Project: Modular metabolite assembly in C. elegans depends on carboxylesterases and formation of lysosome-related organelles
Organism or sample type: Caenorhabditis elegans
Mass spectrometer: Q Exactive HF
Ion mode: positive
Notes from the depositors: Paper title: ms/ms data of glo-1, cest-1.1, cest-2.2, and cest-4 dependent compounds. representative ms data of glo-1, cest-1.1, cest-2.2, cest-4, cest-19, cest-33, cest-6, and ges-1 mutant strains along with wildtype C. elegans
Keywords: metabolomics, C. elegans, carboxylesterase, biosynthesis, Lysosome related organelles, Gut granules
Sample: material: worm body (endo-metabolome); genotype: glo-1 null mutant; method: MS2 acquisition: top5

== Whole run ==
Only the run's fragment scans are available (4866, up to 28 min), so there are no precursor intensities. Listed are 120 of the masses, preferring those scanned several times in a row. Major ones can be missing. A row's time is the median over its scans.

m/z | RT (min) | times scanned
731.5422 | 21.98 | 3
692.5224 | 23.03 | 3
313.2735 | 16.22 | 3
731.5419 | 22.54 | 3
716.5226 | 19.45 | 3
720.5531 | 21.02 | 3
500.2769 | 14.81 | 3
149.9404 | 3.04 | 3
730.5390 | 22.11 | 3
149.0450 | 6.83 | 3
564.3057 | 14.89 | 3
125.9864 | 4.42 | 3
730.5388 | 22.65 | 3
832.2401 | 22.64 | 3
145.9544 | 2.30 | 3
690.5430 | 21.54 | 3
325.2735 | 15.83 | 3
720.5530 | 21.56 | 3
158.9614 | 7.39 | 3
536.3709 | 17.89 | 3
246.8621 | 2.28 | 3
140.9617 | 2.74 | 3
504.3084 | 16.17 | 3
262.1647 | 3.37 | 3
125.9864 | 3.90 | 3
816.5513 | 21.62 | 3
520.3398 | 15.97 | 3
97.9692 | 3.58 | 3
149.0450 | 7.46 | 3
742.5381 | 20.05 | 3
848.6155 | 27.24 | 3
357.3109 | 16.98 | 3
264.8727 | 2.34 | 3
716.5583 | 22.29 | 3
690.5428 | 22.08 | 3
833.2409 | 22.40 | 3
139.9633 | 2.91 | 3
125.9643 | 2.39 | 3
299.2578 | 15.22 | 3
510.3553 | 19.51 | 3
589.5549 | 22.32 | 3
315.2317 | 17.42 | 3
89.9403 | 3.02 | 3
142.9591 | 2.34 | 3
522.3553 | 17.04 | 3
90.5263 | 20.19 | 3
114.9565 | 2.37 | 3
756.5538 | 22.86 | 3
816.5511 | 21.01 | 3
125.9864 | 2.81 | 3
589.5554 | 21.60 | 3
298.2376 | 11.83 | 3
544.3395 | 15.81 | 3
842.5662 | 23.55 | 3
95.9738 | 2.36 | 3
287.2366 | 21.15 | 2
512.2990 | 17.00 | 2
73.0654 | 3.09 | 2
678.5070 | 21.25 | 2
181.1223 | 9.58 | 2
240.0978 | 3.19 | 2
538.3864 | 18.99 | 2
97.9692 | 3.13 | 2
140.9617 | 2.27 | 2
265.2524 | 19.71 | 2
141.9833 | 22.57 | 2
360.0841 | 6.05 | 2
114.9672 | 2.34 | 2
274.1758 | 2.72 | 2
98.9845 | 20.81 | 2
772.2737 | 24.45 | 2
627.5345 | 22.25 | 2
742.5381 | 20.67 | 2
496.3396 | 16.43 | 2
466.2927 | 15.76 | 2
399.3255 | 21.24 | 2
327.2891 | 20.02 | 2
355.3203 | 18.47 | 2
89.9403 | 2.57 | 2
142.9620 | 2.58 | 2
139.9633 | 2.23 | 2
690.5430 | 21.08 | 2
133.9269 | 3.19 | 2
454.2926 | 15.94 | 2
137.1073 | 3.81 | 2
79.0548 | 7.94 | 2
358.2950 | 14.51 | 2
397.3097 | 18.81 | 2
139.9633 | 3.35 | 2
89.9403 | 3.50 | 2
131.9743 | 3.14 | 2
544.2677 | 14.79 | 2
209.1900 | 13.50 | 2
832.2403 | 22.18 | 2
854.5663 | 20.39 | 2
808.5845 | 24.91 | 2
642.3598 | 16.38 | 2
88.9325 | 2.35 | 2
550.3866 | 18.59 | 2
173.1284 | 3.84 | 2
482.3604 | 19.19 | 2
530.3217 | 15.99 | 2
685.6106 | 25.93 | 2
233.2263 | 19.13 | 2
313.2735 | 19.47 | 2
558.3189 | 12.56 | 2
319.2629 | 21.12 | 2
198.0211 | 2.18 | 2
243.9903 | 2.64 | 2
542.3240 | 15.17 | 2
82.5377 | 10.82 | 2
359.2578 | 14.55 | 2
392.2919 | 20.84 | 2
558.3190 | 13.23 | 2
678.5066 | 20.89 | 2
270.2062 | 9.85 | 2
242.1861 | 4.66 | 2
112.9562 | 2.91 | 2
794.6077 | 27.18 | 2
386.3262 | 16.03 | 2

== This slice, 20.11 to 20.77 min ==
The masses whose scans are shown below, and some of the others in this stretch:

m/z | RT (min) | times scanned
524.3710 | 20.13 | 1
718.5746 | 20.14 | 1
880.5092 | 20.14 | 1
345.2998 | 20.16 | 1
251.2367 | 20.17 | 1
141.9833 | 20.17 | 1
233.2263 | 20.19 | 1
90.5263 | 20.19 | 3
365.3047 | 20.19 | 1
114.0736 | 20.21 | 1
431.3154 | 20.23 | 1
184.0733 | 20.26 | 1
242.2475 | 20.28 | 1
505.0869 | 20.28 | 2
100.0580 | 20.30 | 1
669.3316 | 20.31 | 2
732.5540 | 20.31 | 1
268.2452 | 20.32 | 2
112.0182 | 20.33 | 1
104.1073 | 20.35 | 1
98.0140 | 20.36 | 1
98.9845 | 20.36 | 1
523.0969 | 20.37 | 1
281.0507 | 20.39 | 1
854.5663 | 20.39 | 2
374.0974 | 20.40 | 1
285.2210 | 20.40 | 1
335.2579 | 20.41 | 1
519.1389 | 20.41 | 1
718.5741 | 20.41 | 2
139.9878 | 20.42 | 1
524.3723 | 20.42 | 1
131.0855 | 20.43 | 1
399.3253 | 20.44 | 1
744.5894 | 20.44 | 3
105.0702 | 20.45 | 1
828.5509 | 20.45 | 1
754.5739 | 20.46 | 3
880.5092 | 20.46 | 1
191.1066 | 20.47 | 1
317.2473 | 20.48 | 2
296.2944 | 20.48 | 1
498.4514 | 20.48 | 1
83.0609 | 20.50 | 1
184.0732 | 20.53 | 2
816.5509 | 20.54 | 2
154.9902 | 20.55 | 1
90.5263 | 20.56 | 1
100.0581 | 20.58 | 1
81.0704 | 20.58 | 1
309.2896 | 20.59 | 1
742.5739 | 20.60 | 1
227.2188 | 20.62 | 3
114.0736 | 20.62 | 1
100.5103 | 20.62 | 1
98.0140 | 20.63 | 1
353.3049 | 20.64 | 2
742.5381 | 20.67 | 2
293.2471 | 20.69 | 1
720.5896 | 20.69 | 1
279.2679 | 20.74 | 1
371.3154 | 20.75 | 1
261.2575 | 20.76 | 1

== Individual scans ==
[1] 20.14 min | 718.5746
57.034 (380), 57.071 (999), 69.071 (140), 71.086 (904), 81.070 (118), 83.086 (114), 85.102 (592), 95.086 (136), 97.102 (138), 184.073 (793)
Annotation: ether phosphatidylcholine; PC O-32:1; C40H80NO7P; [M+H]+.
Peak formulas, by exact mass: 57.034 C3H5O+ | 57.071 C4H9+ | 69.071 C5H9+ | 71.086 C5H11+ | 81.070 C6H9+ | 83.086 C6H11+ | 85.102 C6H13+ | 95.086 C7H11+ | 97.102 C7H13+ | 184.073 C5H15NO4P+

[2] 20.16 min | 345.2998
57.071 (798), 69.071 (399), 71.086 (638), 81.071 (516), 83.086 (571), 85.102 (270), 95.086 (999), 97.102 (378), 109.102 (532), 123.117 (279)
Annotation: Fragments with one fitting formula: 123.117 C9H15+, 109.102 C8H13+, 97.102 C7H13+, 95.086 C7H11+, 85.102 C6H13+, 83.086 C6H11+, 81.071 C6H9+, 69.071 C5H9+. No formula scored well. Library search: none.

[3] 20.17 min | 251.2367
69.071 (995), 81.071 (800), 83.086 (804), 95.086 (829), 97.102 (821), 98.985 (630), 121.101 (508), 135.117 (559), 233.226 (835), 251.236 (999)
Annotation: Losses from the precursor: H2O to 233.226. Fragments with one fitting formula: 135.117 C10H15+, 121.101 C9H13+, 97.102 C7H13+, 95.086 C7H11+, 83.086 C6H11+, 81.071 C6H9+, 69.071 C5H9+. No formula scored well. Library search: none.

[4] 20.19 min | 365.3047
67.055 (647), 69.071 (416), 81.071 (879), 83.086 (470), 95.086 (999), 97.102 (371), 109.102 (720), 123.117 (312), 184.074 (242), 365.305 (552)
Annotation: Ion formula probably C23H41O3+. Estimated probability 0.74.
Peak formulas, by exact mass: 67.055 C5H7+ | 69.071 C5H9+ | 81.071 C6H9+ | 83.086 C6H11+ | 95.086 C7H11+ | 97.102 C7H13+ | 109.102 C8H13+ | 123.117 C9H15+ | 365.305 C23H41O3+ (precursor)

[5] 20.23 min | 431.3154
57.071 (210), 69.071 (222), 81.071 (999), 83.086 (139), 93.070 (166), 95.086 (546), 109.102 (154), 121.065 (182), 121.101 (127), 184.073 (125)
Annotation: The ion is C27H43O4+. Estimated probability 0.97.
Peak formulas, by exact mass: 57.071 C4H9+ | 69.071 C5H9+ | 81.071 C6H9+ | 83.086 C6H11+ | 93.070 C7H9+ | 95.086 C7H11+ | 109.102 C8H13+ | 121.065 C8H9O+ | 121.101 C9H13+

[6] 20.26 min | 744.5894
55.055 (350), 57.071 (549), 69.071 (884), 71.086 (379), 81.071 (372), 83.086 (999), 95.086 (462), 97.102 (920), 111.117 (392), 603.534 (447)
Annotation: Ion C42H83NO7P+, likely [M+H]+ of C42H82NO7P; structure open. Estimated probability 0.94. Class: Glycerophospholipids.
Peak formulas, by exact mass: 55.055 C4H7+ | 57.071 C4H9+ | 69.071 C5H9+ | 71.086 C5H11+ | 81.071 C6H9+ | 83.086 C6H11+ | 95.086 C7H11+ | 97.102 C7H13+ | 111.117 C8H15+

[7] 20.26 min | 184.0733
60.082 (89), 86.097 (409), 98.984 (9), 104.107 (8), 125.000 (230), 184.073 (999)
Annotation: The ion is C5H15NO4P+. May be an in-source fragment. Estimated probability 1.00.
Peak formulas, by exact mass: 60.082 C3H10N+ | 86.097 C5H12N+ (H3PO4 lost) | 125.000 C2H6O4P+ (C3H9N lost) | 184.073 C5H15NO4P+ (precursor)

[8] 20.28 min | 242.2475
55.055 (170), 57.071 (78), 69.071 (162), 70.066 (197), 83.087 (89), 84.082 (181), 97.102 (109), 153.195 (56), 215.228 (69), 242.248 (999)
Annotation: Ion C15H32NO+, likely [M+H]+ of C15H31NO; structure open. Estimated probability 0.89.
Peak formulas, by exact mass: 55.055 C4H7+ | 57.071 C4H9+ | 69.071 C5H9+ | 70.066 C4H8N+ | 83.087 C6H11+ | 84.082 C5H10N+ | 97.102 C7H13+ | 242.248 C15H32NO+ (precursor)

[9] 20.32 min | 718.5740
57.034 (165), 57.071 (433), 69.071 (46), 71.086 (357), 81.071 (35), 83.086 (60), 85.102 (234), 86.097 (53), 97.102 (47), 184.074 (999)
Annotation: Lipid: PC O-32:1 (C40H80NO7P, [M+H]+).
Peak formulas, by exact mass: 57.034 C3H5O+ | 57.071 C4H9+ | 69.071 C5H9+ | 71.086 C5H11+ | 83.086 C6H11+ | 85.102 C6H13+ | 86.097 C5H12N+ | 97.102 C7H13+ | 184.074 C5H15NO4P+

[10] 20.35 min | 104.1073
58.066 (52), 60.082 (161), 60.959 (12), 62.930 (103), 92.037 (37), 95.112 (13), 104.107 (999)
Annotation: Likely Choline, C[N+](C)(C)CCO (C5H14NO, [M]+). Estimated probability 0.84. Class: Organonitrogen compounds. This scan alone may not settle the call.
Ranked candidates for C5H14NO [M]+: 0.84 Choline, C[N+](C)(C)CCO | 0.16 not listed
Peak formulas, by exact mass: 58.066 C3H8N+ dimethyliminium | 60.082 C3H10N+ protonated trimethylamine | 104.107 C5H14NO+ (precursor)

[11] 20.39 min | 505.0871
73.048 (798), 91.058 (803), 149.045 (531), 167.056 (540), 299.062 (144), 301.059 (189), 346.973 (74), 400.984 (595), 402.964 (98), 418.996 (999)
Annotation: Likely siloxane background ion. Estimated probability 0.95.

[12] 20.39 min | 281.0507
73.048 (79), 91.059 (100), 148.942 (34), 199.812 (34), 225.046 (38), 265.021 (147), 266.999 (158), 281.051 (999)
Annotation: Likely siloxane background ion. Estimated probability 0.95.

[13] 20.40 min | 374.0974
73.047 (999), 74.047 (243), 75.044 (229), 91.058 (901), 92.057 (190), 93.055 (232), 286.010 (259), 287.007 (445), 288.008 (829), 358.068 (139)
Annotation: Fragments with one fitting formula: 93.055 C3H9O3+, 75.044 C3H7O2+. No formula scored well. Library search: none.

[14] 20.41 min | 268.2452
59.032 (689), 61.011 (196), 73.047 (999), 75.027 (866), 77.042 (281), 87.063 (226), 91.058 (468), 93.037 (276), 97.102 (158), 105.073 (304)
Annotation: No formula scored well. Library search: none.

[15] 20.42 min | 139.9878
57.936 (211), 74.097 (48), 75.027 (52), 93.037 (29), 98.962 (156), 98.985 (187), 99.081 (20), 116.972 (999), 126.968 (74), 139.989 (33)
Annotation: Likely inorganic or metal-containing ion. Estimated probability 0.80.

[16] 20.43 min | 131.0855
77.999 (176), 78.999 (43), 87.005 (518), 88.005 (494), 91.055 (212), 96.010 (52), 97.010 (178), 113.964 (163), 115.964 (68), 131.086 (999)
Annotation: Ion formula probably C10H11+. Much of the strong signal is not assigned to this ion.

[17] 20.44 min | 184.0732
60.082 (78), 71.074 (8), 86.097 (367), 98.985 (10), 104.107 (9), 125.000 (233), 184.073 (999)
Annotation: The ion is C5H15NO4P+. Estimated probability 1.00.
Peak formulas, by exact mass: 60.082 C3H10N+ | 86.097 C5H12N+ (H3PO4 lost) | 125.000 C2H6O4P+ (C3H9N lost) | 184.073 C5H15NO4P+ (precursor)

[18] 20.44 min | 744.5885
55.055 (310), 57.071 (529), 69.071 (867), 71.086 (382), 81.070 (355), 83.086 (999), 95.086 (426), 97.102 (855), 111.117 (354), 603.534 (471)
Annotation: Ion C42H83NO7P+, likely [M+H]+ of C42H82NO7P; structure open. Estimated probability 0.94. Class: Glycerophospholipids.
Peak formulas, by exact mass: 55.055 C4H7+ | 57.071 C4H9+ | 69.071 C5H9+ | 71.086 C5H11+ | 81.070 C6H9+ | 83.086 C6H11+ | 95.086 C7H11+ | 97.102 C7H13+ | 111.117 C8H15+

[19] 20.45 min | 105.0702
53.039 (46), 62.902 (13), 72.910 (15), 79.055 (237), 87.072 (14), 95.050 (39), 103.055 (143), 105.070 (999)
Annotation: The ion is C8H9+. Estimated probability 1.00.
Peak formulas, by exact mass: 53.039 C4H5+ (C4H4 lost) | 79.055 C6H7+ (C2H2 lost) | 105.070 C8H9+ (precursor)

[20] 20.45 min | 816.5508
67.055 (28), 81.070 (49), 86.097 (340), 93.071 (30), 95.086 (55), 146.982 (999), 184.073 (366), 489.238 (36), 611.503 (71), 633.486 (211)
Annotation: Ion C45H80NNaO8P+, likely [M+Na]+ of C45H80NO8P; structure open. Estimated probability 0.88. Class: Glycerophospholipids.
Peak formulas, by exact mass: 81.070 C6H9+ | 86.097 C5H12N+ | 95.086 C7H11+ | 146.982 C2H5NaO4P+

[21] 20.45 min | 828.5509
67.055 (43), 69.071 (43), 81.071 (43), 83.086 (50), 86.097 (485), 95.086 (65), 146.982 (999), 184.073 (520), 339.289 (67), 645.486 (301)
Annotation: Ion C46H80NNaO8P+, likely [M+Na]+ of C46H80NO8P; structure open. Estimated probability 0.83. Class: Glycerophospholipids.
Peak formulas, by exact mass: 67.055 C5H7+ | 69.071 C5H9+ | 81.071 C6H9+ | 83.086 C6H11+ | 86.097 C5H12N+ | 95.086 C7H11+ | 146.982 C2H5NaO4P+ | 339.289 C19H40NaO3+

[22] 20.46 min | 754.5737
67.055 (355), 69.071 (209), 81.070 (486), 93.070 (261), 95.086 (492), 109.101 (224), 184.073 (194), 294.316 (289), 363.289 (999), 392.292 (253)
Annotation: The ion is C43H81NO7P+. Estimated probability 1.00. Class: Glycerophospholipids.
Peak formulas, by exact mass: 67.055 C5H7+ | 69.071 C5H9+ | 81.070 C6H9+ | 93.070 C7H9+ | 95.086 C7H11+ | 109.101 C8H13+ | 184.073 C5H15NO4P+

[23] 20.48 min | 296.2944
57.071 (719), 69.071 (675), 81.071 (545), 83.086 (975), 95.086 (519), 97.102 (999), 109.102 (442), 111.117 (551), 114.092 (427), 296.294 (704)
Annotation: Fragments with one fitting formula: 114.092 C6H12NO+, 111.117 C8H15+, 109.102 C8H13+, 97.102 C7H13+, 95.086 C7H11+, 83.086 C6H11+, 81.071 C6H9+, 69.071 C5H9+. No formula scored well. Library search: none.

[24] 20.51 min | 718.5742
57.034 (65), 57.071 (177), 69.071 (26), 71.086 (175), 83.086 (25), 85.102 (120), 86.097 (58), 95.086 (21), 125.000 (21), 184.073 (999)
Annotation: Lipid: PC O-32:1 (C40H80NO7P, [M+H]+).
Peak formulas, by exact mass: 57.034 C3H5O+ | 57.071 C4H9+ | 71.086 C5H11+ | 85.102 C6H13+ | 86.097 C5H12N+ | 184.073 C5H15NO4P+

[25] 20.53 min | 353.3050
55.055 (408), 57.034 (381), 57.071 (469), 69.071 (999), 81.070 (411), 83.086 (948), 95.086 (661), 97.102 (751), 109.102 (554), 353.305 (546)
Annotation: The ion is C22H41O3+. Estimated probability 1.00. Class: Glycerolipids.
Peak formulas, by exact mass: 55.055 C4H7+ | 57.034 C3H5O+ | 57.071 C4H9+ | 69.071 C5H9+ | 81.070 C6H9+ | 83.086 C6H11+ | 95.086 C7H11+ | 97.102 C7H13+ | 109.102 C8H13+ | 353.305 C22H41O3+ (precursor)

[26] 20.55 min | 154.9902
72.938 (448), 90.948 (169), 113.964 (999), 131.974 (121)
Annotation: Likely inorganic or metal-containing ion. Estimated probability 0.80.

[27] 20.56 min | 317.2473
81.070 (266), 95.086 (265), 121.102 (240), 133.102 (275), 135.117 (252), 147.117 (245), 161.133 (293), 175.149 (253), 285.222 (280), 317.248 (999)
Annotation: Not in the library, but it fragments like FA 20:5 ethyl ester offset by -14.0157 = -CH2. So [M+H]+ of C21H32O2. Suggests one CH2 fewer (demethylated form or lower homolog).
Peak formulas, by exact mass: 81.070 C6H9+ | 95.086 C7H11+ | 121.102 C9H13+ | 133.102 C10H13+ | 135.117 C10H15+ | 147.117 C11H15+ | 161.133 C12H17+ | 175.149 C13H19+ | 285.222 C20H29O+ (CH4O lost) | 317.248 C21H33O2+ (precursor)

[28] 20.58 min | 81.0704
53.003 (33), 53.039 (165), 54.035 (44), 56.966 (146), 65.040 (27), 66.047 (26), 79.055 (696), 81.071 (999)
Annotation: Losses from the precursor: C2H4 to 53.039. Fragments with one fitting formula: 79.055 C6H7+. No formula scored well. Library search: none.

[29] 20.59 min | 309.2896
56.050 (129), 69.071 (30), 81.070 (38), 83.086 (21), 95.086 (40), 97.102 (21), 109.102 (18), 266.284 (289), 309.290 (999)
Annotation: Ion formula probably C19H37N2O+.

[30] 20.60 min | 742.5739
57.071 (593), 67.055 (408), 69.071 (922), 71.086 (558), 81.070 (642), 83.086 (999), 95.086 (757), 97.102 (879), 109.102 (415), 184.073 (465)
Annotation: Ion formula probably C42H81NO7P+. Estimated probability 0.86.
Peak formulas, by exact mass: 57.071 C4H9+ | 67.055 C5H7+ | 69.071 C5H9+ | 71.086 C5H11+ | 81.070 C6H9+ | 83.086 C6H11+ | 95.086 C7H11+ | 97.102 C7H13+ | 109.102 C8H13+ | 184.073 C5H15NO4P+

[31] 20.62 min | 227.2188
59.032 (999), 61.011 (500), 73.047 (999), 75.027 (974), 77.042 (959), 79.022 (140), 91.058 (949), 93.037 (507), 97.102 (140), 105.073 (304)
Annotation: No formula scored well. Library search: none.

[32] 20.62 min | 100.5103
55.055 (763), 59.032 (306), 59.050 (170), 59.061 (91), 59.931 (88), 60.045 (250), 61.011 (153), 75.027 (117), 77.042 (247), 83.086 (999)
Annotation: No formula scored well. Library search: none.

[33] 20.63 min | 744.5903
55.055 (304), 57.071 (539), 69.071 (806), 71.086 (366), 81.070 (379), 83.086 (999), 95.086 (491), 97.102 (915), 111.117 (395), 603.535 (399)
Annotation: Ion C42H83NO7P+, likely [M+H]+ of C42H82NO7P; structure open. Estimated probability 0.94. Class: Glycerophospholipids.
Peak formulas, by exact mass: 55.055 C4H7+ | 57.071 C4H9+ | 69.071 C5H9+ | 71.086 C5H11+ | 81.070 C6H9+ | 83.086 C6H11+ | 95.086 C7H11+ | 97.102 C7H13+ | 111.117 C8H15+

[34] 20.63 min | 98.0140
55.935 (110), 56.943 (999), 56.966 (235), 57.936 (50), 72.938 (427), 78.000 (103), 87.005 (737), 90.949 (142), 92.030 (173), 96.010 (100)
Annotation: Likely inorganic or metal-containing ion. Estimated probability 0.80.

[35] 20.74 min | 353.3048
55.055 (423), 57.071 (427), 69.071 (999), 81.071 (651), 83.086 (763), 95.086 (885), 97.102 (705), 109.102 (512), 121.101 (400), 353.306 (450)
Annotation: Probably MG 19:1, C22H42O4, as [M+H-H2O]+. Estimated probability 0.86.
Peak formulas, by exact mass: 55.055 C4H7+ | 57.071 C4H9+ | 69.071 C5H9+ | 81.071 C6H9+ | 83.086 C6H11+ | 95.086 C7H11+ | 97.102 C7H13+ | 109.102 C8H13+ | 121.101 C9H13+ | 353.306 C22H41O3+ (precursor)

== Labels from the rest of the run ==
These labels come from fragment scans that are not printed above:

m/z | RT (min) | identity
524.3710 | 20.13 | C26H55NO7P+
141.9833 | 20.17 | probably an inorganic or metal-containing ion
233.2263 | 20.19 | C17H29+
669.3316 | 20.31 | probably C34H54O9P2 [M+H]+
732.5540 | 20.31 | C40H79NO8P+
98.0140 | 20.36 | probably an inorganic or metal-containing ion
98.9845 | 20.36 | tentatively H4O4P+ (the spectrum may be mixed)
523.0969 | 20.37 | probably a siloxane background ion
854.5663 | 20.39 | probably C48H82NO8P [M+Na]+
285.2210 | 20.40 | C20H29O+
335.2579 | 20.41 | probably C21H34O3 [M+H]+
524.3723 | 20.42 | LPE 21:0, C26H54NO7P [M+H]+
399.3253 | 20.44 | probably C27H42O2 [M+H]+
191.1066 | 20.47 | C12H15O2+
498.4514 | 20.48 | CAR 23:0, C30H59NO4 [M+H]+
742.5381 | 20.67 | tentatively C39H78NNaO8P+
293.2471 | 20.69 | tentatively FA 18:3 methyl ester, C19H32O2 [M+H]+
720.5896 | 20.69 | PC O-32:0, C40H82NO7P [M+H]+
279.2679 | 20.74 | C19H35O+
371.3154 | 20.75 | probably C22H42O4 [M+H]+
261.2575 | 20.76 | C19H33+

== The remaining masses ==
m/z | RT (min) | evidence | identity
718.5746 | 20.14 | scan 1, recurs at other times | PC O-32:1, C40H80NO7P [M+H]+ (perhaps background, or a peak's tail)
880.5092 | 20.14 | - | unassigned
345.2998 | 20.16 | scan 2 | unassigned
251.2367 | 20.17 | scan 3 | unassigned
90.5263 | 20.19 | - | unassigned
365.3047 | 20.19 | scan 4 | tentatively C23H41O3+
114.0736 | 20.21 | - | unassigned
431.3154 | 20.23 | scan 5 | C27H43O4+
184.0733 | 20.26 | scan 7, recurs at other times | C5H15NO4P+ (perhaps background, or a peak's tail)
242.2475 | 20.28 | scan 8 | probably C15H31NO [M+H]+
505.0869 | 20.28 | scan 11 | probably a siloxane background ion
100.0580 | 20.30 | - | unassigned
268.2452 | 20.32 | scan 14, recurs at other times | unassigned (perhaps background, or a peak's tail)
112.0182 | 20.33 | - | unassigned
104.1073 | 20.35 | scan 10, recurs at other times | likely Choline, C5H14NO [M]+ (perhaps background, or a peak's tail)
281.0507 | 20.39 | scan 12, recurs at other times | probably a siloxane background ion (perhaps background, or a peak's tail)
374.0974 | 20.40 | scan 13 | unassigned
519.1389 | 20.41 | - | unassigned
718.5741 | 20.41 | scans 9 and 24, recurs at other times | PC O-32:1, C40H80NO7P [M+H]+ (perhaps background, or a peak's tail)
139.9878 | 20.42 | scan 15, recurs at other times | probably an inorganic or metal-containing ion (perhaps background, or a peak's tail)
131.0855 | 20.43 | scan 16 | tentatively C10H11+ (the spectrum may be mixed)
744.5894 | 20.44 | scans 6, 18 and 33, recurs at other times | probably C42H82NO7P [M+H]+ (perhaps background, or a peak's tail)
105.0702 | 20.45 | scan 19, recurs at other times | C8H9+ (perhaps background, or a peak's tail)
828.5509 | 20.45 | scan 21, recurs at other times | probably C46H80NO8P [M+Na]+ (perhaps background, or a peak's tail)
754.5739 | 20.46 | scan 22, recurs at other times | C43H81NO7P+ (perhaps background, or a peak's tail)
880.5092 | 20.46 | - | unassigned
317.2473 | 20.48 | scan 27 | probably C21H32O2 [M+H]+
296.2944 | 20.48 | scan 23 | unassigned
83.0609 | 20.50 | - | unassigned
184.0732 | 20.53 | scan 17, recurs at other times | C5H15NO4P+ (perhaps background, or a peak's tail)
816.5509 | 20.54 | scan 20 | probably C45H80NO8P [M+Na]+
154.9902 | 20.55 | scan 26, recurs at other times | probably an inorganic or metal-containing ion (perhaps background, or a peak's tail)
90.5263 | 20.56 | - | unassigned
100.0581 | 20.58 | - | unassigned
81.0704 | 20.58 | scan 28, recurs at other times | unassigned (perhaps background, or a peak's tail)
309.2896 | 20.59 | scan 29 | tentatively C19H37N2O+
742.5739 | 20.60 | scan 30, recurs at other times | tentatively C42H81NO7P+ (perhaps background, or a peak's tail)
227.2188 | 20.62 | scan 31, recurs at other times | unassigned (perhaps background, or a peak's tail)
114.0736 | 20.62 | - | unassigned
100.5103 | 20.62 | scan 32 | unassigned
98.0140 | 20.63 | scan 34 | probably an inorganic or metal-containing ion
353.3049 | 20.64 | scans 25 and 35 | likely MG 19:1, C22H42O4 [M+H-H2O]+